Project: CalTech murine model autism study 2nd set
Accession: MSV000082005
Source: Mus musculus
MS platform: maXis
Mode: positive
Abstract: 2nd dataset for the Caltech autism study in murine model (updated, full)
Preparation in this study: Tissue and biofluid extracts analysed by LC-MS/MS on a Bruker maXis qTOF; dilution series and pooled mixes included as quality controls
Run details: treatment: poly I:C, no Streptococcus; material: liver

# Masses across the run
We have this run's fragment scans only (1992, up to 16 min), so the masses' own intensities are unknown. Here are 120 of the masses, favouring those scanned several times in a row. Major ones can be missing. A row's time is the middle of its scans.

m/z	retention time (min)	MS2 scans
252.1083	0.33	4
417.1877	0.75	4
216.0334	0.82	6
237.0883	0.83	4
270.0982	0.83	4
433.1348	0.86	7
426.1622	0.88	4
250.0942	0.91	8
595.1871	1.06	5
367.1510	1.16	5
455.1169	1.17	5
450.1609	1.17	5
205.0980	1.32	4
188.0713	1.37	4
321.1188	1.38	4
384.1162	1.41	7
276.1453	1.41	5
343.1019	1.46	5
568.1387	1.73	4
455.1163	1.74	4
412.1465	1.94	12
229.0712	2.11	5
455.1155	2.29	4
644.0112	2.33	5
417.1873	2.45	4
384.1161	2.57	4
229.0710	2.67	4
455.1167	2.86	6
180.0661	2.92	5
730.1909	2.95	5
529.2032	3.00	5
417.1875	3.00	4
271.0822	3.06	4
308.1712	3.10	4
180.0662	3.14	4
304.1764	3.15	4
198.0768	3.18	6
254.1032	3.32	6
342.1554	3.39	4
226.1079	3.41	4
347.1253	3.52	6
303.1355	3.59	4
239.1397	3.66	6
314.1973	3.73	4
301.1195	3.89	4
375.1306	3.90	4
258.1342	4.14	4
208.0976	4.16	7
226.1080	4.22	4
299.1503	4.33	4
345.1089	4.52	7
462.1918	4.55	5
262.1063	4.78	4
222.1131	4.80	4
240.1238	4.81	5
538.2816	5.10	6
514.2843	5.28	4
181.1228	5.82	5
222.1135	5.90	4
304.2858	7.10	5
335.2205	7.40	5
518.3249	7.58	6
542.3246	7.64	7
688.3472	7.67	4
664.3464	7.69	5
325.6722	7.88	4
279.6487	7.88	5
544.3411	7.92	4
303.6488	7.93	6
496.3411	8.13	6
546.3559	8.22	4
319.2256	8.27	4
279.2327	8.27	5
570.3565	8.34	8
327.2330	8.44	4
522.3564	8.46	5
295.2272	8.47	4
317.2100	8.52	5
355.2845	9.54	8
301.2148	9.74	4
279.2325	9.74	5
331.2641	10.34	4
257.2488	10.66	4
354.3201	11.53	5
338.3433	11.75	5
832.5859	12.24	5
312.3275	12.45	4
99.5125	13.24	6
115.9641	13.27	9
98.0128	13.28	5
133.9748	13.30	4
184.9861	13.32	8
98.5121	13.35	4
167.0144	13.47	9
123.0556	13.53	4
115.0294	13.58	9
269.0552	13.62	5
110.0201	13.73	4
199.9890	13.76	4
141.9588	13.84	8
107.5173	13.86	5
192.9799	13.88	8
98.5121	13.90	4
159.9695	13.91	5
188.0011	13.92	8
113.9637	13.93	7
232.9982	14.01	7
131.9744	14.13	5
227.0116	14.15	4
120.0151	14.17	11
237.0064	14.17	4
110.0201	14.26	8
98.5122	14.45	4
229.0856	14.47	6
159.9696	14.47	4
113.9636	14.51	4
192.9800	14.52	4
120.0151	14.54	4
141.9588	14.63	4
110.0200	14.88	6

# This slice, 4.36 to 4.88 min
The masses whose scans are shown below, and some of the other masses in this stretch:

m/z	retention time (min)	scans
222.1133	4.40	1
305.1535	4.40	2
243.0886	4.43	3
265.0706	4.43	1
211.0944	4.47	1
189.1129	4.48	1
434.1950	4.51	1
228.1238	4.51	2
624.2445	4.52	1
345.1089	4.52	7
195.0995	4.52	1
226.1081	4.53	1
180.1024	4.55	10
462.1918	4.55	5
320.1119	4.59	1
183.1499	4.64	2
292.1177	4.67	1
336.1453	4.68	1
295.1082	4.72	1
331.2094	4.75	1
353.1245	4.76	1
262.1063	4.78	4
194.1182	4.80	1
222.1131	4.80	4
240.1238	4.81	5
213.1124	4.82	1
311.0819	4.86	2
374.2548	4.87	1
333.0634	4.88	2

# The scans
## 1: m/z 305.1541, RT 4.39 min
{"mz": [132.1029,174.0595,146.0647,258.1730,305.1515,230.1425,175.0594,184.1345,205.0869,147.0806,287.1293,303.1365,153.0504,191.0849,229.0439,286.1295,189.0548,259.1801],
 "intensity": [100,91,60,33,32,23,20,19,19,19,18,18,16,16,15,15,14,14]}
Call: C13H25N2O4S+; most likely C13H24N2O4S as [M+H]+. No structure assigned. A better scan would help confirm this. (p = 0.70).
Peak assignments:
- 305.1515 C13H25N2O4S+ precursor
- 191.0849 C7H15N2O2S+ loss of C6H10O2
- 184.1345 C10H18NO2+ loss of C3H7NO2S
- 174.0595 C7H12NO2S+ loss of C6H13NO2
- 147.0806 C10H11O+
- 146.0647 C6H12NOS+ loss of C7H13NO3
- 132.1029 C6H14NO2+ loss of C7H11NO2S
Candidates for C13H24N2O4S [M+H]+, with the chance of each:
- 0.09 N-acetyl-methionyl-leucine, CSCCC(NC(C)=O)C(=O)NC(CC(C)C)C(=O)O
- 0.06 N-acetyl-methionyl-isoleucine, CCC(C)C(NC(=O)C(CCSC)NC(C)=O)C(=O)O
- 0.85 none of these

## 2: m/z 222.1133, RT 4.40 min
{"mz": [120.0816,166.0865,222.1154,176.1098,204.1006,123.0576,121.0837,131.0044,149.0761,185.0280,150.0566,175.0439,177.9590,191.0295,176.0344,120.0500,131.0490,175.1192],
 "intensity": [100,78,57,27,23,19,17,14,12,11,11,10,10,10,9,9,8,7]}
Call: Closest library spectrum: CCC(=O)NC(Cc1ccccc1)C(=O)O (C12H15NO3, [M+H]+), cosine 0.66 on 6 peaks; too weak to name it. Ranked ion formulas (unconfirmed): C12H16NO3+, score 0.56. The first would be C12H15NO3 as [M+H]+. Assuming C12H16NO3+: fragment formulas: 166.0865 C9H12NO2+, 131.0490 C9H7O+, 120.0816 C8H10N+.

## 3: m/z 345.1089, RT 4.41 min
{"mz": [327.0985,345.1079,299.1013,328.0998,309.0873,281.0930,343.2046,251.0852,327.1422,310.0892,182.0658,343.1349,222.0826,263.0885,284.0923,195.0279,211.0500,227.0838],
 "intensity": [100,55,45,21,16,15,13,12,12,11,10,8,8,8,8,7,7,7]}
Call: Best ion formula, uncertain: C17H17N2O6+. (p = 0.59).
Peak assignments:
- 345.1079 C17H17N2O6+ precursor
- 327.0985 C17H15N2O5+ loss of H2O
- 309.0873 C17H13N2O4+ loss of 2 H2O
- 284.0923 C16H14NO4+ loss of CH3NO2
- 281.0930 C16H13N2O3+ loss of CH2O2 + H2O
- 211.0500 C12H7N2O2+ loss of C5H10O4

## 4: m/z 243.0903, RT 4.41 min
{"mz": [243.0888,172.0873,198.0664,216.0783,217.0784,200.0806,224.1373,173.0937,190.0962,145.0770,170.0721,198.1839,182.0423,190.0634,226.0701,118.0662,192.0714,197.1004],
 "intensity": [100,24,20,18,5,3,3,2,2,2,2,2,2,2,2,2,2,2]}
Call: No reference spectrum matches. No formula scored well. Losses from the precursor: HCN to 216.0783. By mass alone: 118.0662 C8H8N+.

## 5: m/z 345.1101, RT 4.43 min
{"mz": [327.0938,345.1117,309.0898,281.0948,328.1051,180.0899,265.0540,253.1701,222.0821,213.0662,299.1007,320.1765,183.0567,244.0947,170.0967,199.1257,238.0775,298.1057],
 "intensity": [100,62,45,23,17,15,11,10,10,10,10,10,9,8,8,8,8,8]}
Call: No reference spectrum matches. No formula scored well. Losses from the precursor: 2 H2O to 309.0898, CH2O2 + H2O to 281.0948. By mass alone: 170.0967 C12H12N+.

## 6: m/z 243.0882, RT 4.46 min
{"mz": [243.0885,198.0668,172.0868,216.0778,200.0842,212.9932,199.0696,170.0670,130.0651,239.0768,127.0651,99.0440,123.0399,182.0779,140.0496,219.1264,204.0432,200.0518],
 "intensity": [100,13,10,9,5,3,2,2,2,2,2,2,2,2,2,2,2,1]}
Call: Tentatively lumichrome, Cc1cc2nc3[nH]c(=O)[nH]c(=O)c3nc2cc1C (C12H10N4O2, [M+H]+). (p = 0.58). Class: Pteridines and derivatives.
Peak assignments:
- 243.0885 C12H11N4O2+ precursor
- 216.0778 C11H10N3O2+ loss of HCN
- 198.0668 C11H8N3O+ loss of CH3NO
- 172.0868 C10H10N3+ loss of C2HNO2
- 140.0496 C10H6N+ loss of C2H5N3O2
- 130.0651 C9H8N+ loss of C3H3N3O2
- 99.0440 C5H7O2+ loss of C7H4N4
Candidates for C12H10N4O2 [M+H]+, with the chance of each:
- 0.58 lumichrome, Cc1cc2nc3[nH]c(=O)[nH]c(=O)c3nc2cc1C
- 0.42 none of these

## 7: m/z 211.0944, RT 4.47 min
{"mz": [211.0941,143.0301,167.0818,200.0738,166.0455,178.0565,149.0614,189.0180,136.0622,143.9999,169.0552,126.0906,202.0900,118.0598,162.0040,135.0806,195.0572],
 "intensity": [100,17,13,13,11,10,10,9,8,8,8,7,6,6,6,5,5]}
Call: Composition C9H16NaO4+; not identified further. This ion alone may not settle the call.

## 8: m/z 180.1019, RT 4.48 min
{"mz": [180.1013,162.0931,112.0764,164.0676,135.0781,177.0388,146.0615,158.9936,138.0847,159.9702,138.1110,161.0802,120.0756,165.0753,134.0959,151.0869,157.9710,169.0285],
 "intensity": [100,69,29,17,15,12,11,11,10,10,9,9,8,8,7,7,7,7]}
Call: C10H14NO2+; most likely C10H13NO2 as [M+H]+. No structure assigned.

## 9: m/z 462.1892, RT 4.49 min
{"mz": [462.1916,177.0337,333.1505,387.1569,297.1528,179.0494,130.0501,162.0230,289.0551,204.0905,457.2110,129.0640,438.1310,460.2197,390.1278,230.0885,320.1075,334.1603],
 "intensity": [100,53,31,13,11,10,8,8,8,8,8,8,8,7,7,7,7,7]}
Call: C19H32N3O8S+; most likely C19H31N3O8S as [M+H]+. No structure assigned. (p = 0.75). Class: Carboxylic acids and derivatives. A better scan would help confirm this.
Peak assignments:
- 462.1916 C19H32N3O8S+ precursor
- 333.1505 C14H25N2O5S+ loss of C5H7NO3
- 320.1075 C17H20O4S+•
- 297.1528 C16H25O3S+ loss of C3H7N3O5
- 289.0551 C9H11N3O8+•
- 230.0885 C6H16NO8+
- 204.0905 C11H12N2O2+•
- 162.0230 C5H8NO3S+
- 130.0501 C5H8NO3+

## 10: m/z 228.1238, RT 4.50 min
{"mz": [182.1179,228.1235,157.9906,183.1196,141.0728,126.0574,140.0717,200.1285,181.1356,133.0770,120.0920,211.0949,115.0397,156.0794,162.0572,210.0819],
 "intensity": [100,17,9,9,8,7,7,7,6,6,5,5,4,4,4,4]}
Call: C11H18NO4+; most likely C11H17NO4 as [M+H]+. No structure assigned. (p = 0.83). Class: Carboxylic acids and derivatives.
Peak assignments:
- 228.1235 C11H18NO4+ precursor
- 200.1285 C10H18NO3+ loss of CO
- 182.1179 C10H16NO2+ loss of CH2O2
- 140.0717 C7H10NO2+ loss of C4H8O2
- 115.0397 C5H7O3+ loss of C6H11NO

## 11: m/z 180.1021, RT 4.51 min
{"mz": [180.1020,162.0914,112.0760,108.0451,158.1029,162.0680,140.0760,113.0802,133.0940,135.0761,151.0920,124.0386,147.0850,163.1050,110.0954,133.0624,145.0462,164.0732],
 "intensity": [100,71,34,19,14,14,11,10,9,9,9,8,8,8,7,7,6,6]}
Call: C10H14NO2+; most likely C10H13NO2 as [M+H]+. No structure assigned. (p = 0.92).
Peak assignments:
- 180.1020 C10H14NO2+ precursor
- 162.0914 C10H12NO+ loss of H2O
- 162.0680 C10H10O2+•
- 112.0760 C6H10NO+ loss of C4H4O
- 108.0451 C6H6NO+ loss of C4H8O
Candidates for C10H10O2 [M+NH4]+, with the chance of each:
- 0.16 Safrole, C=CCc1ccc2c(c1)OCO2
- 0.84 none of these

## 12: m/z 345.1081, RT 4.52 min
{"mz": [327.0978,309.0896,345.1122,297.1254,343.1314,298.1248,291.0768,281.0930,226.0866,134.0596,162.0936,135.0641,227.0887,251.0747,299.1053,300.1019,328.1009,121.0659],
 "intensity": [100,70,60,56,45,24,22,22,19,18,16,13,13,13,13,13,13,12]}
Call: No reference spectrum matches. No formula scored well. Losses from the precursor: H2O to 327.0978, 3 H2O to 291.0768, CH2O2 + H2O to 281.0930. By mass alone: 121.0659 C8H9O+.

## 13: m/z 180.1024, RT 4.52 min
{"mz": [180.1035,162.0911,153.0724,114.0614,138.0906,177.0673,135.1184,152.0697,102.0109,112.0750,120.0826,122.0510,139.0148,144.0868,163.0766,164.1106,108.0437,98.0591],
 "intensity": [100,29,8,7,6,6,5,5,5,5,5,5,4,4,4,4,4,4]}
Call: C10H14NO2+; most likely C10H13NO2 as [M+H]+. No structure assigned.

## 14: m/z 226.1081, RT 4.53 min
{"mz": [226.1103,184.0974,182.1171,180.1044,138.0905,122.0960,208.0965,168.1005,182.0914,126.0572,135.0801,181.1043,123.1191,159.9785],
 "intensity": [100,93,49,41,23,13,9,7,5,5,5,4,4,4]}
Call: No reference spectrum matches. No formula scored well. Losses from the precursor: C2H2O to 184.0974, CO2 to 182.1171. By mass alone: 122.0960 C8H12N+.

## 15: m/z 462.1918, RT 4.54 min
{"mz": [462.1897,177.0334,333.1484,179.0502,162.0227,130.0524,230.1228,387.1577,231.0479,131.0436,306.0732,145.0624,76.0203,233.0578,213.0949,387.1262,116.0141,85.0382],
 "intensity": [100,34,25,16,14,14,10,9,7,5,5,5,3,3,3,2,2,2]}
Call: C19H32N3O8S+; most likely C19H31N3O8S as [M+H]+. No structure assigned. (p = 0.83). Class: Carboxylic acids and derivatives.
Peak assignments:
- 462.1897 C19H32N3O8S+ precursor
- 387.1577 C17H27N2O6S+ loss of C2H5NO2
- 333.1484 C14H25N2O5S+ loss of C5H7NO3
- 231.0479 C13H11O2S+
- 230.1228 C11H20NO2S+
- 213.0949 C11H17O2S+
- 179.0502 C13H7O+
- 162.0227 C5H8NO3S+
- 130.0524 C8H6N2+•

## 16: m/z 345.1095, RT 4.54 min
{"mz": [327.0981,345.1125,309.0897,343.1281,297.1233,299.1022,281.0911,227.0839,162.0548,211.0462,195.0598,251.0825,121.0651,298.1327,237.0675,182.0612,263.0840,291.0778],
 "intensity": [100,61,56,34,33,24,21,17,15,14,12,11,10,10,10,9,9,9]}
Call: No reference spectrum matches. No formula scored well. Losses from the precursor: H2O to 327.0981, 2 H2O to 309.0897.

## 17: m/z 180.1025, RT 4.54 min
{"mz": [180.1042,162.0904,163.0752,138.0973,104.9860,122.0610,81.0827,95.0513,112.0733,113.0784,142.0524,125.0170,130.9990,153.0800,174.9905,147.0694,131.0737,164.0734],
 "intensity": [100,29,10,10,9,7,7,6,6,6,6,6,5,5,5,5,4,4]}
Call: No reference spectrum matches. No formula scored well. Losses from the precursor: NH3 to 163.0752. By mass alone: 122.0610 C7H8NO+.

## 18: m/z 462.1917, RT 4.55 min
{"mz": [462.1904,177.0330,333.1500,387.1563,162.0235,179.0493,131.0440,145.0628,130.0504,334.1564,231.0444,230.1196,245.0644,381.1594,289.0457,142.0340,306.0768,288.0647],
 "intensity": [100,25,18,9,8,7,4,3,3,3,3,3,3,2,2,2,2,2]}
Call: C19H32N3O8S+; most likely C19H31N3O8S as [M+H]+. No structure assigned. (p = 0.82). Class: Carboxylic acids and derivatives. A better scan would help confirm this.
Peak assignments:
- 462.1904 C19H32N3O8S+ precursor
- 381.1594 C16H29O8S+ loss of C3H3N3
- 333.1500 C14H25N2O5S+ loss of C5H7NO3
- 306.0768 C10H16N3O6S+ loss of C9H16O2
- 288.0647 C10H14N3O5S+ loss of C9H18O3
- 245.0644 C14H13O2S+
- 142.0340 C2H8NO6+
- 130.0504 C5H8NO3+

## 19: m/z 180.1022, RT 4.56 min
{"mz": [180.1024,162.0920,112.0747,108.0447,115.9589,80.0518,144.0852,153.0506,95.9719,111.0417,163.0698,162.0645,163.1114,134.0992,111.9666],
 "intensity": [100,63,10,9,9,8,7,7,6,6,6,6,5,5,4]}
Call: C10H14NO2+; most likely C10H13NO2 as [M+H]+. No structure assigned. (p = 0.95).
Peak assignments:
- 180.1024 C10H14NO2+ precursor
- 162.0920 C10H12NO+ loss of H2O
- 108.0447 C6H6NO+ loss of C4H8O

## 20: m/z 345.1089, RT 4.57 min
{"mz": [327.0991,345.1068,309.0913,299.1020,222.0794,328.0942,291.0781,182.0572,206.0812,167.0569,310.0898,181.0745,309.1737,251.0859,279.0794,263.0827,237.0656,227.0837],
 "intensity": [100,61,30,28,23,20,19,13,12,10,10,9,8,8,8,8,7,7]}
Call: Best ion formula, uncertain: C17H17N2O6+. (p = 0.63).
Peak assignments:
- 345.1068 C17H17N2O6+ precursor
- 327.0991 C17H15N2O5+ loss of H2O
- 299.1020 C16H15N2O4+ loss of CH2O2
- 291.0781 C17H11N2O3+ loss of 3 H2O
- 263.0827 C16H11N2O2+
- 237.0656 C14H9N2O2+ loss of C3H8O4
- 222.0794 C14H10N2O+•
- 206.0812 C11H12NO3+ loss of C6H5NO3
- 182.0572 C9H10O4+•

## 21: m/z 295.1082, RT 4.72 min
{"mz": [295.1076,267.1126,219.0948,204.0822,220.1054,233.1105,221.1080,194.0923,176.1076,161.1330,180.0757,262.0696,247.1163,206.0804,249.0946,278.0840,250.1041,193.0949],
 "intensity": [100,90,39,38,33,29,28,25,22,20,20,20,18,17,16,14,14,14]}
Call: C17H15N2O3+; most likely C17H14N2O3 as [M+H]+. No structure assigned.

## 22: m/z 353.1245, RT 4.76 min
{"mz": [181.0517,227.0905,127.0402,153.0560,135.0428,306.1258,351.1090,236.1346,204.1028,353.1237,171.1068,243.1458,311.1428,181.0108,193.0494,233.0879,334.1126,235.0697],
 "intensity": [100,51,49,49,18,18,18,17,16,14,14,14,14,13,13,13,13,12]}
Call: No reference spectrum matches. No formula scored well. By mass alone: 127.0402 C6H7O3+.

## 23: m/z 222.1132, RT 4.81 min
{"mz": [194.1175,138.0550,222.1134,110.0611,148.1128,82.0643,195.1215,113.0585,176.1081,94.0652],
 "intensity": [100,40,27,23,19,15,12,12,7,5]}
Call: Composition C12H16NO3+; not identified further. (p = 0.92).
Peak assignments:
- 222.1134 C12H16NO3+ precursor
- 194.1175 C11H16NO2+ loss of CO
- 176.1081 C11H14NO+ loss of CH2O2
- 148.1128 C10H14N+ loss of C2H2O3
- 138.0550 C7H8NO2+ loss of C5H8O
- 110.0611 C6H8NO+ loss of C6H8O2
- 94.0652 C6H8N+ loss of C6H8O3

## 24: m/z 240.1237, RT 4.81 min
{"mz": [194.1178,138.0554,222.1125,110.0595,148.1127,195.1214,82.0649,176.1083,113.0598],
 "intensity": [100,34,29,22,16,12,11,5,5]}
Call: C12H18NO4+; most likely C12H17NO4 as [M+H]+. No structure assigned. (p = 0.98).
Peak assignments:
- 222.1125 C12H16NO3+ loss of H2O
- 194.1178 C11H16NO2+ loss of CH2O2
- 176.1083 C11H14NO+ loss of CH2O2 + H2O
- 148.1127 C10H14N+ loss of C2H4O4
- 138.0554 C7H8NO2+ loss of C5H10O2
- 113.0598 C6H9O2+ loss of C6H9NO2
- 110.0595 C6H8NO+ loss of C6H10O3
- 82.0649 C5H8N+ loss of C7H10O4

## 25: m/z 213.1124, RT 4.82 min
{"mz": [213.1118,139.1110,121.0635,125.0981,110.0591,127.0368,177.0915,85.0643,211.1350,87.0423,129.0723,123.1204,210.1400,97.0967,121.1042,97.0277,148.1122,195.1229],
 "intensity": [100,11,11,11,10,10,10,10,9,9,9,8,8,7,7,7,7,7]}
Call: Best ion formula, uncertain: C11H17O4+.

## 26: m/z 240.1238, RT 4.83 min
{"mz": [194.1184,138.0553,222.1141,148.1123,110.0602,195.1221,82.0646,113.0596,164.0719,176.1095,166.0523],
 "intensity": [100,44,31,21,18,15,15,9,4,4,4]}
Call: C12H18NO4+; most likely C12H17NO4 as [M+H]+. No structure assigned. (p = 0.98).
Peak assignments:
- 222.1141 C12H16NO3+ loss of H2O
- 194.1184 C11H16NO2+ loss of CH2O2
- 164.0719 C9H10NO2+ loss of C3H8O2
- 148.1123 C10H14N+ loss of C2H4O4
- 138.0553 C7H8NO2+ loss of C5H10O2
- 113.0596 C6H9O2+ loss of C6H9NO2
- 110.0602 C6H8NO+ loss of C6H10O3
- 82.0646 C5H8N+ loss of C7H10O4

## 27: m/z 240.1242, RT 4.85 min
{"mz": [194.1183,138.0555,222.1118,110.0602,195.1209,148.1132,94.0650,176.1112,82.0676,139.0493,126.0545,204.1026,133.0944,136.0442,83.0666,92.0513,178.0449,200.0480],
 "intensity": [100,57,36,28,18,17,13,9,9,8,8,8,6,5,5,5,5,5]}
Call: C12H18NO4+; most likely C12H17NO4 as [M+H]+. No structure assigned. (p = 0.94).
Peak assignments:
- 222.1118 C12H16NO3+ loss of H2O
- 204.1026 C12H14NO2+ loss of 2 H2O
- 194.1183 C11H16NO2+ loss of CH2O2
- 148.1132 C10H14N+ loss of C2H4O4
- 138.0555 C7H8NO2+ loss of C5H10O2
- 126.0545 C6H8NO2+ loss of C6H10O2
- 110.0602 C6H8NO+ loss of C6H10O3
- 94.0650 C6H8N+ loss of C6H10O4

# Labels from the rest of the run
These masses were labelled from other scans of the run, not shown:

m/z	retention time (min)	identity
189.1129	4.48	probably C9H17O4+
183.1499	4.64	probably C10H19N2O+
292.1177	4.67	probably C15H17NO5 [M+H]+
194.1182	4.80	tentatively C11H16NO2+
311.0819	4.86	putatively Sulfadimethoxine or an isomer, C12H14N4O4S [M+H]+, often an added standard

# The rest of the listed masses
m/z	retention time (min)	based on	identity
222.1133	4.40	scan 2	unassigned
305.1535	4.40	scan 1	probably C13H24N2O4S [M+H]+
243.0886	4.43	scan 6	tentatively lumichrome, C12H10N4O2 [M+H]+
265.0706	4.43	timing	probably [M+Na]+ of the molecule that gives 243.0886 (tentatively lumichrome)
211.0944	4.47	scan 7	probably C9H16NaO4+
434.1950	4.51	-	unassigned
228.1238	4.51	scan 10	probably C11H17NO4 [M+H]+
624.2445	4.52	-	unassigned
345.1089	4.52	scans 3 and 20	tentatively C17H17N2O6+
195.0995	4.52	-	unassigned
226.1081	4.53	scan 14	unassigned
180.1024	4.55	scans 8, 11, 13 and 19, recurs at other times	probably C10H13NO2 [M+H]+ (perhaps background, or a peak's tail)
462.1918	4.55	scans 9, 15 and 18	probably C19H31N3O8S [M+H]+
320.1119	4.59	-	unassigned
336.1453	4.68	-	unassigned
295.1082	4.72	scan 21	probably C17H14N2O3 [M+H]+
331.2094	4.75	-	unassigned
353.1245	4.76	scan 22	unassigned
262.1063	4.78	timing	probably [M+Na]+ of the molecule that gives 240.1238 (C12H17NO4)
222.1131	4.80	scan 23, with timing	probably [M+H-H2O]+ of the molecule that gives 240.1238 (C12H17NO4)
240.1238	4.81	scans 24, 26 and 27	probably C12H17NO4 [M+H]+
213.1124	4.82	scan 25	tentatively C11H17O4+
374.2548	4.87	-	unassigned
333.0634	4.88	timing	probably [M+Na]+ of the molecule that gives 311.0819 (putatively Sulfadimethoxine or an isomer), often an added standard

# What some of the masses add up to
- At 4.43 min, 2 masses probably come from one molecule, tentatively lumichrome (C12H10N4O2): 243.0886 [M+H]+ and 265.0706 [M+Na]+.
- At 4.81 min, 3 masses probably come from one molecule, C12H17NO4: 240.1238 [M+H]+, 262.1063 [M+Na]+ and 222.1131 [M+H-H2O]+.
- At 4.86 min, 2 masses probably come from one molecule, putatively Sulfadimethoxine or an isomer (C12H14N4O4S), often an added standard: 311.0819 [M+H]+ and 333.0634 [M+Na]+.